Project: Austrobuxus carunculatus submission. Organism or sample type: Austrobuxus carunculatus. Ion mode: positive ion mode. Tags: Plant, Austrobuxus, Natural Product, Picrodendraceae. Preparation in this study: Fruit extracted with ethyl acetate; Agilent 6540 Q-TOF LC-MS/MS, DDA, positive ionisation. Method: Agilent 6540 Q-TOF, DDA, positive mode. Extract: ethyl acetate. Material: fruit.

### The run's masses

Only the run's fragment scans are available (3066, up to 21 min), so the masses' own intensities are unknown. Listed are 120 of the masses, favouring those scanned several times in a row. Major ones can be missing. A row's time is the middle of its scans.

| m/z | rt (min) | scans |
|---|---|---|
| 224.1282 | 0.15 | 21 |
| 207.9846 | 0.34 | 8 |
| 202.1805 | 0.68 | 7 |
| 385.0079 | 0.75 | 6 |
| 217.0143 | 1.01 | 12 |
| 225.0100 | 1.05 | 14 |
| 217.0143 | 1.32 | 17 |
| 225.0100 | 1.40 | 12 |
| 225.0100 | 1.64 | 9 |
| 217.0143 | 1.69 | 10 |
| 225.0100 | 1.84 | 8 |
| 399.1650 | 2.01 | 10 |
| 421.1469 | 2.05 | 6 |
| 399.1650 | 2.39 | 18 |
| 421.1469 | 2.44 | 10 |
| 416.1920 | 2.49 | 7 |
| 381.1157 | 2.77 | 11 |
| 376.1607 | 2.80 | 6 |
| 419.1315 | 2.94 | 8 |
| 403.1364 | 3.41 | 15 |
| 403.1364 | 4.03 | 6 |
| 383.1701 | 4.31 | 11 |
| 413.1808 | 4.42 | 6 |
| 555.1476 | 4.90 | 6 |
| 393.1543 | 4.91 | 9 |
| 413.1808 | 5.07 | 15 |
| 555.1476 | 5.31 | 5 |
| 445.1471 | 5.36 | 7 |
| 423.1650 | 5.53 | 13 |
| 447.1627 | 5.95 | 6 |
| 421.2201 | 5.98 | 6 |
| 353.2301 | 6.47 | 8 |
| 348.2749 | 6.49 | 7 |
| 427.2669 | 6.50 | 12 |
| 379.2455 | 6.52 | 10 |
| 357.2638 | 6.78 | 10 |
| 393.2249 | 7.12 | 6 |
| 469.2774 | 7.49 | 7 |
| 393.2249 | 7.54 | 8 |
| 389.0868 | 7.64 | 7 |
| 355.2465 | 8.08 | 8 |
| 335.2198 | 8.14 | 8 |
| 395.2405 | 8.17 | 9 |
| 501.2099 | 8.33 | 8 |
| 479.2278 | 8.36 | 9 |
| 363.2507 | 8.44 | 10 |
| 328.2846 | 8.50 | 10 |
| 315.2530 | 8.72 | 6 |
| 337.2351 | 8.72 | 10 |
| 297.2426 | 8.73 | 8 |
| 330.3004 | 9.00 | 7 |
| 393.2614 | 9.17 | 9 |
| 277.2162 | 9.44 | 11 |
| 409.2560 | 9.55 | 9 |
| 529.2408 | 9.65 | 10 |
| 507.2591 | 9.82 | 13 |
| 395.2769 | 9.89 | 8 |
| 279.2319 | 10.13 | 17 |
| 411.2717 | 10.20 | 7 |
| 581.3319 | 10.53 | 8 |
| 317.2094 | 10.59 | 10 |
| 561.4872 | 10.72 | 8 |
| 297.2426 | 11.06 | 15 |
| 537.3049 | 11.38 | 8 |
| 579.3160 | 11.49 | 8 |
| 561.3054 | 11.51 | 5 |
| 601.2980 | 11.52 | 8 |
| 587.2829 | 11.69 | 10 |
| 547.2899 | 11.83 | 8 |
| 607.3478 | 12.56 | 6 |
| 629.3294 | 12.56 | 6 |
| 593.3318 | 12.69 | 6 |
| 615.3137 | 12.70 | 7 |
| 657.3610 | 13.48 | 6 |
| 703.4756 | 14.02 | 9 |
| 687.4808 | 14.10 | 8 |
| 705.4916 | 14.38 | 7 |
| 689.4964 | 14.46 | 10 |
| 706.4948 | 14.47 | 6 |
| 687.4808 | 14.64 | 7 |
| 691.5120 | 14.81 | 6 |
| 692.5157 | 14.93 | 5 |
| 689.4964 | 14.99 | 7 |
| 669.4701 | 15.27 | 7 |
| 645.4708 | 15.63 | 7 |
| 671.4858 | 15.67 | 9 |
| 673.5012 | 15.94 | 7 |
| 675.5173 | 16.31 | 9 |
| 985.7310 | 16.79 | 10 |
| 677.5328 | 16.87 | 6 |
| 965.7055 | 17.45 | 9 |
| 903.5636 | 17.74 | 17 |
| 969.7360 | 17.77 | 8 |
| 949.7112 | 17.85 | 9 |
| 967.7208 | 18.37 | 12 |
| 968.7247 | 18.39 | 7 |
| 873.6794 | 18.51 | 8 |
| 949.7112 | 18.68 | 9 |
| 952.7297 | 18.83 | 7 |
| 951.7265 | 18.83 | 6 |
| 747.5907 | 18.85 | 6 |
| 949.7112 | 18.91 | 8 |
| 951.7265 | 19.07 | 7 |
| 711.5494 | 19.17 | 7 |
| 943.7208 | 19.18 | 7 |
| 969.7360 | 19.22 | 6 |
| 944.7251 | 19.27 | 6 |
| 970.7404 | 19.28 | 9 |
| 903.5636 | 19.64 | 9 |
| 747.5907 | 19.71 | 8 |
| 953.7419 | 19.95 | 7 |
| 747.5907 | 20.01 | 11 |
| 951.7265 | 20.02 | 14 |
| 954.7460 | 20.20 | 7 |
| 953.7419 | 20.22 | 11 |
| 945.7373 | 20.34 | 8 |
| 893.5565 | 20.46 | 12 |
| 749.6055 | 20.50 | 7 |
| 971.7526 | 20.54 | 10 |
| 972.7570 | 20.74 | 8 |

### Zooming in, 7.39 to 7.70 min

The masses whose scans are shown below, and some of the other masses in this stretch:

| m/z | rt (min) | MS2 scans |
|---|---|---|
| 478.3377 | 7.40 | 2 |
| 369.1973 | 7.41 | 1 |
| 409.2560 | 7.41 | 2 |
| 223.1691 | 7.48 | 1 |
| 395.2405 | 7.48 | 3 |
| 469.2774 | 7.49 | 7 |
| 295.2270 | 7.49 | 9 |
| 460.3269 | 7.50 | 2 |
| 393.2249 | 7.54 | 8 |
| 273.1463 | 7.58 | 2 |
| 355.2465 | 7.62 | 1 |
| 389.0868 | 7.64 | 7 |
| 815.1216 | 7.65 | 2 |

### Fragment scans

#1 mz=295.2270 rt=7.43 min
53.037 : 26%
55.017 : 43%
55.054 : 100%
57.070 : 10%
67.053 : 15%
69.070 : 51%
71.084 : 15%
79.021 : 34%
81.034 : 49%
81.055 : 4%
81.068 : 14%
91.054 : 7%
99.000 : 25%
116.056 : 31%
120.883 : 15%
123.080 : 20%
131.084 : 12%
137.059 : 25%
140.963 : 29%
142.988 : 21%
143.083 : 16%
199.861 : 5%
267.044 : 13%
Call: Ion formula C18H31O3+; adduct and structure open.
Peak assignments:
- 137.059 = C8H9O2+
- 123.080 = C8H11O+
- 91.054 = C7H7+
- 81.034 = C5H5O+
- 69.070 = C5H9+
- 67.053 = C5H7+
- 57.070 = C4H9+
- 55.054 = C4H7+
- 55.017 = C3H3O+

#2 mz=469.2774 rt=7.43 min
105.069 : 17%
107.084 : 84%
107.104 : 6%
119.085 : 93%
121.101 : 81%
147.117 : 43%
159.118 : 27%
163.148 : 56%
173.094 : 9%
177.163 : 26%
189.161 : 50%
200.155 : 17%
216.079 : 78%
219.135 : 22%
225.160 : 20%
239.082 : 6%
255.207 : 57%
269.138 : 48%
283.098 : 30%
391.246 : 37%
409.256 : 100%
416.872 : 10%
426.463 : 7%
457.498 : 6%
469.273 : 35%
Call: Mass differences fit C2H4O2 to 409.256. Small ions: 163.148 C12H19+, 147.117 C11H15+, 121.101 C9H13+, 119.085 C9H11+, 105.069 C8H9+.

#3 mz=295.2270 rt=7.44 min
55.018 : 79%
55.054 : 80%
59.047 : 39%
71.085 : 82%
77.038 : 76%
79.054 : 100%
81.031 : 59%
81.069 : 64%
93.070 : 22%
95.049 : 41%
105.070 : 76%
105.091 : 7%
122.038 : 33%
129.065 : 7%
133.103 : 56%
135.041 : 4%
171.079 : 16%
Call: Ion formula C18H31O3+; adduct and structure open.
Peak assignments:
- 105.091 = C5H13O2+
- 105.070 = C8H9+
- 95.049 = C6H7O+
- 93.070 = C7H9+
- 81.069 = C6H9+
- 79.054 = C6H7+
- 77.038 = C6H5+
- 71.085 = C5H11+
- 55.054 = C4H7+
- 55.018 = C3H3O+

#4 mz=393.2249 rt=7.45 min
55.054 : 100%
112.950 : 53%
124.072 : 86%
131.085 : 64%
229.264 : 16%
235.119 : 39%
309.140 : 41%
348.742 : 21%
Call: Tentative composition C20H34NaO6+. A better scan would help confirm this.

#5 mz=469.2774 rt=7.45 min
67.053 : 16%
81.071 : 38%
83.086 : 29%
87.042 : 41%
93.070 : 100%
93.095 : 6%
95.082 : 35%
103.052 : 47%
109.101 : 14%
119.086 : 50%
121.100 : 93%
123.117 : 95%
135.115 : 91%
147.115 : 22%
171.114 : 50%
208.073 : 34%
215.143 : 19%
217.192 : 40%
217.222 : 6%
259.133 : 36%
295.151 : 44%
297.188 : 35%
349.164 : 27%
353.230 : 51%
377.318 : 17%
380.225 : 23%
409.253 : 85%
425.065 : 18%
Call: Small ions: 123.117 C9H15+, 109.101 C8H13+, 93.070 C7H9+, 83.086 C6H11+.

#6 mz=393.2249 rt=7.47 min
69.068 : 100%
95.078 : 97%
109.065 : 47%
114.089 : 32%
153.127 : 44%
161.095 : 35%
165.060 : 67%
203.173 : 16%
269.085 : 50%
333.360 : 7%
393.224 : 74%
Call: Tentative composition C20H34NaO6+. A better scan would help confirm this. Much of the strong signal is not assigned to this ion.

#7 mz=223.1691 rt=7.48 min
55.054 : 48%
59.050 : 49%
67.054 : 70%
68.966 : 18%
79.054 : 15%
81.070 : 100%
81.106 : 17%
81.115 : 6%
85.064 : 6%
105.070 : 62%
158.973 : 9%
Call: Ion formula C14H23O2+; adduct and structure open.
Peak assignments:
- 105.070 = C8H9+
- 85.064 = C5H9O+
- 81.070 = C6H9+
- 79.054 = C6H7+
- 67.054 = C5H7+
- 59.050 = C3H7O+
- 55.054 = C4H7+

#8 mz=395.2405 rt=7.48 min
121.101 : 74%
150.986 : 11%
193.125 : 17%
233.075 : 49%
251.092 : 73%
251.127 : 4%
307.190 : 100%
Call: Tentative composition C20H36NaO6+.
Peak assignments:
- 307.190 = C18H27O4+
- 121.101 = C9H13+

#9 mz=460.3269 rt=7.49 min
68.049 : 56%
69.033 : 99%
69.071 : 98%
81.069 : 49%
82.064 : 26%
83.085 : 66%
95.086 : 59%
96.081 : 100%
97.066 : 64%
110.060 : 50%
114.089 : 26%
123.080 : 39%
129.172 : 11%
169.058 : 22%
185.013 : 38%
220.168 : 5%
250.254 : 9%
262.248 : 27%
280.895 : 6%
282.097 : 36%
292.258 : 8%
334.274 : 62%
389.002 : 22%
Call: Ion formula C24H46NO7+; adduct and structure open.
Peak assignments:
- 334.274 = C21H36NO2+
- 123.080 = C8H11O+
- 110.060 = C6H8NO+
- 97.066 = C6H9O+
- 96.081 = C6H10N+
- 95.086 = C7H11+
- 83.085 = C6H11+
- 82.064 = C5H8N+
- 81.069 = C6H9+
- 69.071 = C5H9+
- 69.033 = C4H5O+
- 68.049 = C4H6N+

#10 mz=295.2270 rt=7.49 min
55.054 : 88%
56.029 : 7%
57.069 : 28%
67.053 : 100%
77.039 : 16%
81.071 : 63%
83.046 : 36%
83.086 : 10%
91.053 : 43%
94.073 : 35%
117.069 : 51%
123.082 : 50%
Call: Ion formula C18H31O3+; adduct and structure open.
Peak assignments:
- 83.086 = C6H11+
- 81.071 = C6H9+
- 77.039 = C6H5+
- 67.053 = C5H7+
- 57.069 = C4H9+
- 55.054 = C4H7+

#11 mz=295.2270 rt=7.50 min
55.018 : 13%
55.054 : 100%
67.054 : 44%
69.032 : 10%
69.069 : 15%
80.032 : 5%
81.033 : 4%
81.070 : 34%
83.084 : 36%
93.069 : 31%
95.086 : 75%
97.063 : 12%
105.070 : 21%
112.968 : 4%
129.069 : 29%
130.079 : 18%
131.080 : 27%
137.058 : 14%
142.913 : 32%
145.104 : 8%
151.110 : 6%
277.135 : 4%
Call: Likely formula C18H30O3 ([M+H]+, ion C18H31O3+).
Peak assignments:
- 129.069 = C10H9+
- 105.070 = C8H9+
- 95.086 = C7H11+
- 93.069 = C7H9+
- 81.070 = C6H9+
- 81.033 = C5H5O+
- 69.069 = C5H9+
- 67.054 = C5H7+
- 55.054 = C4H7+
- 55.018 = C3H3O+

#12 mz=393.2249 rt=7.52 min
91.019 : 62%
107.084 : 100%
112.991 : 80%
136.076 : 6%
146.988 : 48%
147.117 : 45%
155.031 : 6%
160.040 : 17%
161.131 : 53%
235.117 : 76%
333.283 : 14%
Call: Tentative composition C20H34NaO6+. A better scan would help confirm this.

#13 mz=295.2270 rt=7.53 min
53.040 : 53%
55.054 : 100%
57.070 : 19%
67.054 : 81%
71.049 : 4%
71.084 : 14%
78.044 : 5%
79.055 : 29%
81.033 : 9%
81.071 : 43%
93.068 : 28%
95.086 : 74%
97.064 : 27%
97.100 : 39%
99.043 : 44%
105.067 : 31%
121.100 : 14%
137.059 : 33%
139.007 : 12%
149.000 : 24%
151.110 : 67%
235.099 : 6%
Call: Likely formula C18H30O3 ([M+H]+, ion C18H31O3+).
Peak assignments:
- 137.059 = C8H9O2+
- 121.100 = C9H13+
- 97.100 = C7H13+
- 97.064 = C6H9O+
- 95.086 = C7H11+
- 81.071 = C6H9+
- 81.033 = C5H5O+
- 79.055 = C6H7+
- 71.049 = C4H7O+
- 67.054 = C5H7+
- 57.070 = C4H9+
- 55.054 = C4H7+

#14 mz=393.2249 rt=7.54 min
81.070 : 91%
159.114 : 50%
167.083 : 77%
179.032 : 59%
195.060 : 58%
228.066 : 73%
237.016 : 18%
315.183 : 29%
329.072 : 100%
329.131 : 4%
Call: Tentative composition C20H34NaO6+.

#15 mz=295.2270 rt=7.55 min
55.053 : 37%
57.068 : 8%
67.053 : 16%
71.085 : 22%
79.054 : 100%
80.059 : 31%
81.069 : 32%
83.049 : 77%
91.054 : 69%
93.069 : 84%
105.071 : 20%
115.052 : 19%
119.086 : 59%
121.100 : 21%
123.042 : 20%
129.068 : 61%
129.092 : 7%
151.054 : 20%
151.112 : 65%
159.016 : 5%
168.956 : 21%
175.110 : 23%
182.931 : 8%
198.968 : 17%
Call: Likely formula C18H30O3 ([M+H]+, ion C18H31O3+).
Peak assignments:
- 151.112 = C10H15O+
- 129.092 = C7H13O2+
- 119.086 = C9H11+
- 93.069 = C7H9+
- 91.054 = C7H7+
- 83.049 = C5H7O+
- 81.069 = C6H9+
- 79.054 = C6H7+
- 71.085 = C5H11+
- 67.053 = C5H7+
- 55.053 = C4H7+

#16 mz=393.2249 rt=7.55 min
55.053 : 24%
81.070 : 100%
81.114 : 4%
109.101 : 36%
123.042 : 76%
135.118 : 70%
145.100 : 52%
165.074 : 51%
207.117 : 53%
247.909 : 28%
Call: Tentative composition C20H34NaO6+.
Peak assignments:
- 207.117 = C16H15+
- 145.100 = C11H13+
- 123.042 = C5H8NaO2+
- 109.101 = C8H13+
- 81.070 = C6H9+

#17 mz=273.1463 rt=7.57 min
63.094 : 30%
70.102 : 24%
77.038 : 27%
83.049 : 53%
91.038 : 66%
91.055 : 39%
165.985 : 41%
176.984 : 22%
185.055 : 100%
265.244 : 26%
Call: Likely formula C15H22O3 ([M+Na]+, ion C15H22NaO3+).

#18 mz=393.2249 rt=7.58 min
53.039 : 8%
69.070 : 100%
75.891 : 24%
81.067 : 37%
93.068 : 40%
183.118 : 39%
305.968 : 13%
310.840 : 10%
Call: Tentative composition C20H34NaO6+.
Peak assignments:
- 69.070 = C5H9+
- 53.039 = C4H5+

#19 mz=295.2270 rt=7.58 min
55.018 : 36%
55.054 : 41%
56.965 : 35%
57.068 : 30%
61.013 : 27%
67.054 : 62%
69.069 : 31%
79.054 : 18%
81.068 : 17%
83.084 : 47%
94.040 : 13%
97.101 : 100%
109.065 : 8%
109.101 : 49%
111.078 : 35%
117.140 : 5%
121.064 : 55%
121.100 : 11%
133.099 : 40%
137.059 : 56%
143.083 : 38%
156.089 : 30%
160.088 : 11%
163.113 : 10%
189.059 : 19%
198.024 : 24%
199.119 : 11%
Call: Likely formula C18H30O3 ([M+H]+, ion C18H31O3+).
Peak assignments:
- 160.088 = C11H12O+•
- 137.059 = C8H9O2+
- 121.064 = C8H9O+
- 109.101 = C8H13+
- 109.065 = C7H9O+
- 97.101 = C7H13+
- 79.054 = C6H7+
- 69.069 = C5H9+
- 67.054 = C5H7+
- 55.054 = C4H7+
- 55.018 = C3H3O+

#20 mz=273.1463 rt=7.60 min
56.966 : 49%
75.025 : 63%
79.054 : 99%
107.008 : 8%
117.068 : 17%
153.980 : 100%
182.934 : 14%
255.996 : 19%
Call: Tentative composition C15H22NaO3+. A better scan would help confirm this. Much of the strong signal is not assigned to this ion.

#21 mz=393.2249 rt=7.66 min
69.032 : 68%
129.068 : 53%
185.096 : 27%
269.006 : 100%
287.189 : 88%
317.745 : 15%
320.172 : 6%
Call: Tentative composition C20H34NaO6+. A better scan would help confirm this. Much of the strong signal is not assigned to this ion.

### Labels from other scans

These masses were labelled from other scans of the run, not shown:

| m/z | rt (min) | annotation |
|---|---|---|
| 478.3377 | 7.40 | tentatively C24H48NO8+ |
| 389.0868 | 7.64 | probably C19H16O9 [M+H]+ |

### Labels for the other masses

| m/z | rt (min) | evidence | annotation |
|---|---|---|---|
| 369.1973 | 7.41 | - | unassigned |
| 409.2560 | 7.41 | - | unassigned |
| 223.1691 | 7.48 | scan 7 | C14H23O2+ |
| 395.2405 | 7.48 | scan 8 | tentatively C20H36NaO6+ |
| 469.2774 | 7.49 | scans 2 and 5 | unassigned |
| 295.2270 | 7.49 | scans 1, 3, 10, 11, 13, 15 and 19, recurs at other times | probably C18H30O3 [M+H]+ (perhaps background, or a peak's tail) |
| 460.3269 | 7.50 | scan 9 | C24H46NO7+ |
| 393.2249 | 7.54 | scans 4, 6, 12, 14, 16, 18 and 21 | tentatively C20H34NaO6+ |
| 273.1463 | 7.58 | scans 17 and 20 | probably C15H22O3 [M+Na]+ |
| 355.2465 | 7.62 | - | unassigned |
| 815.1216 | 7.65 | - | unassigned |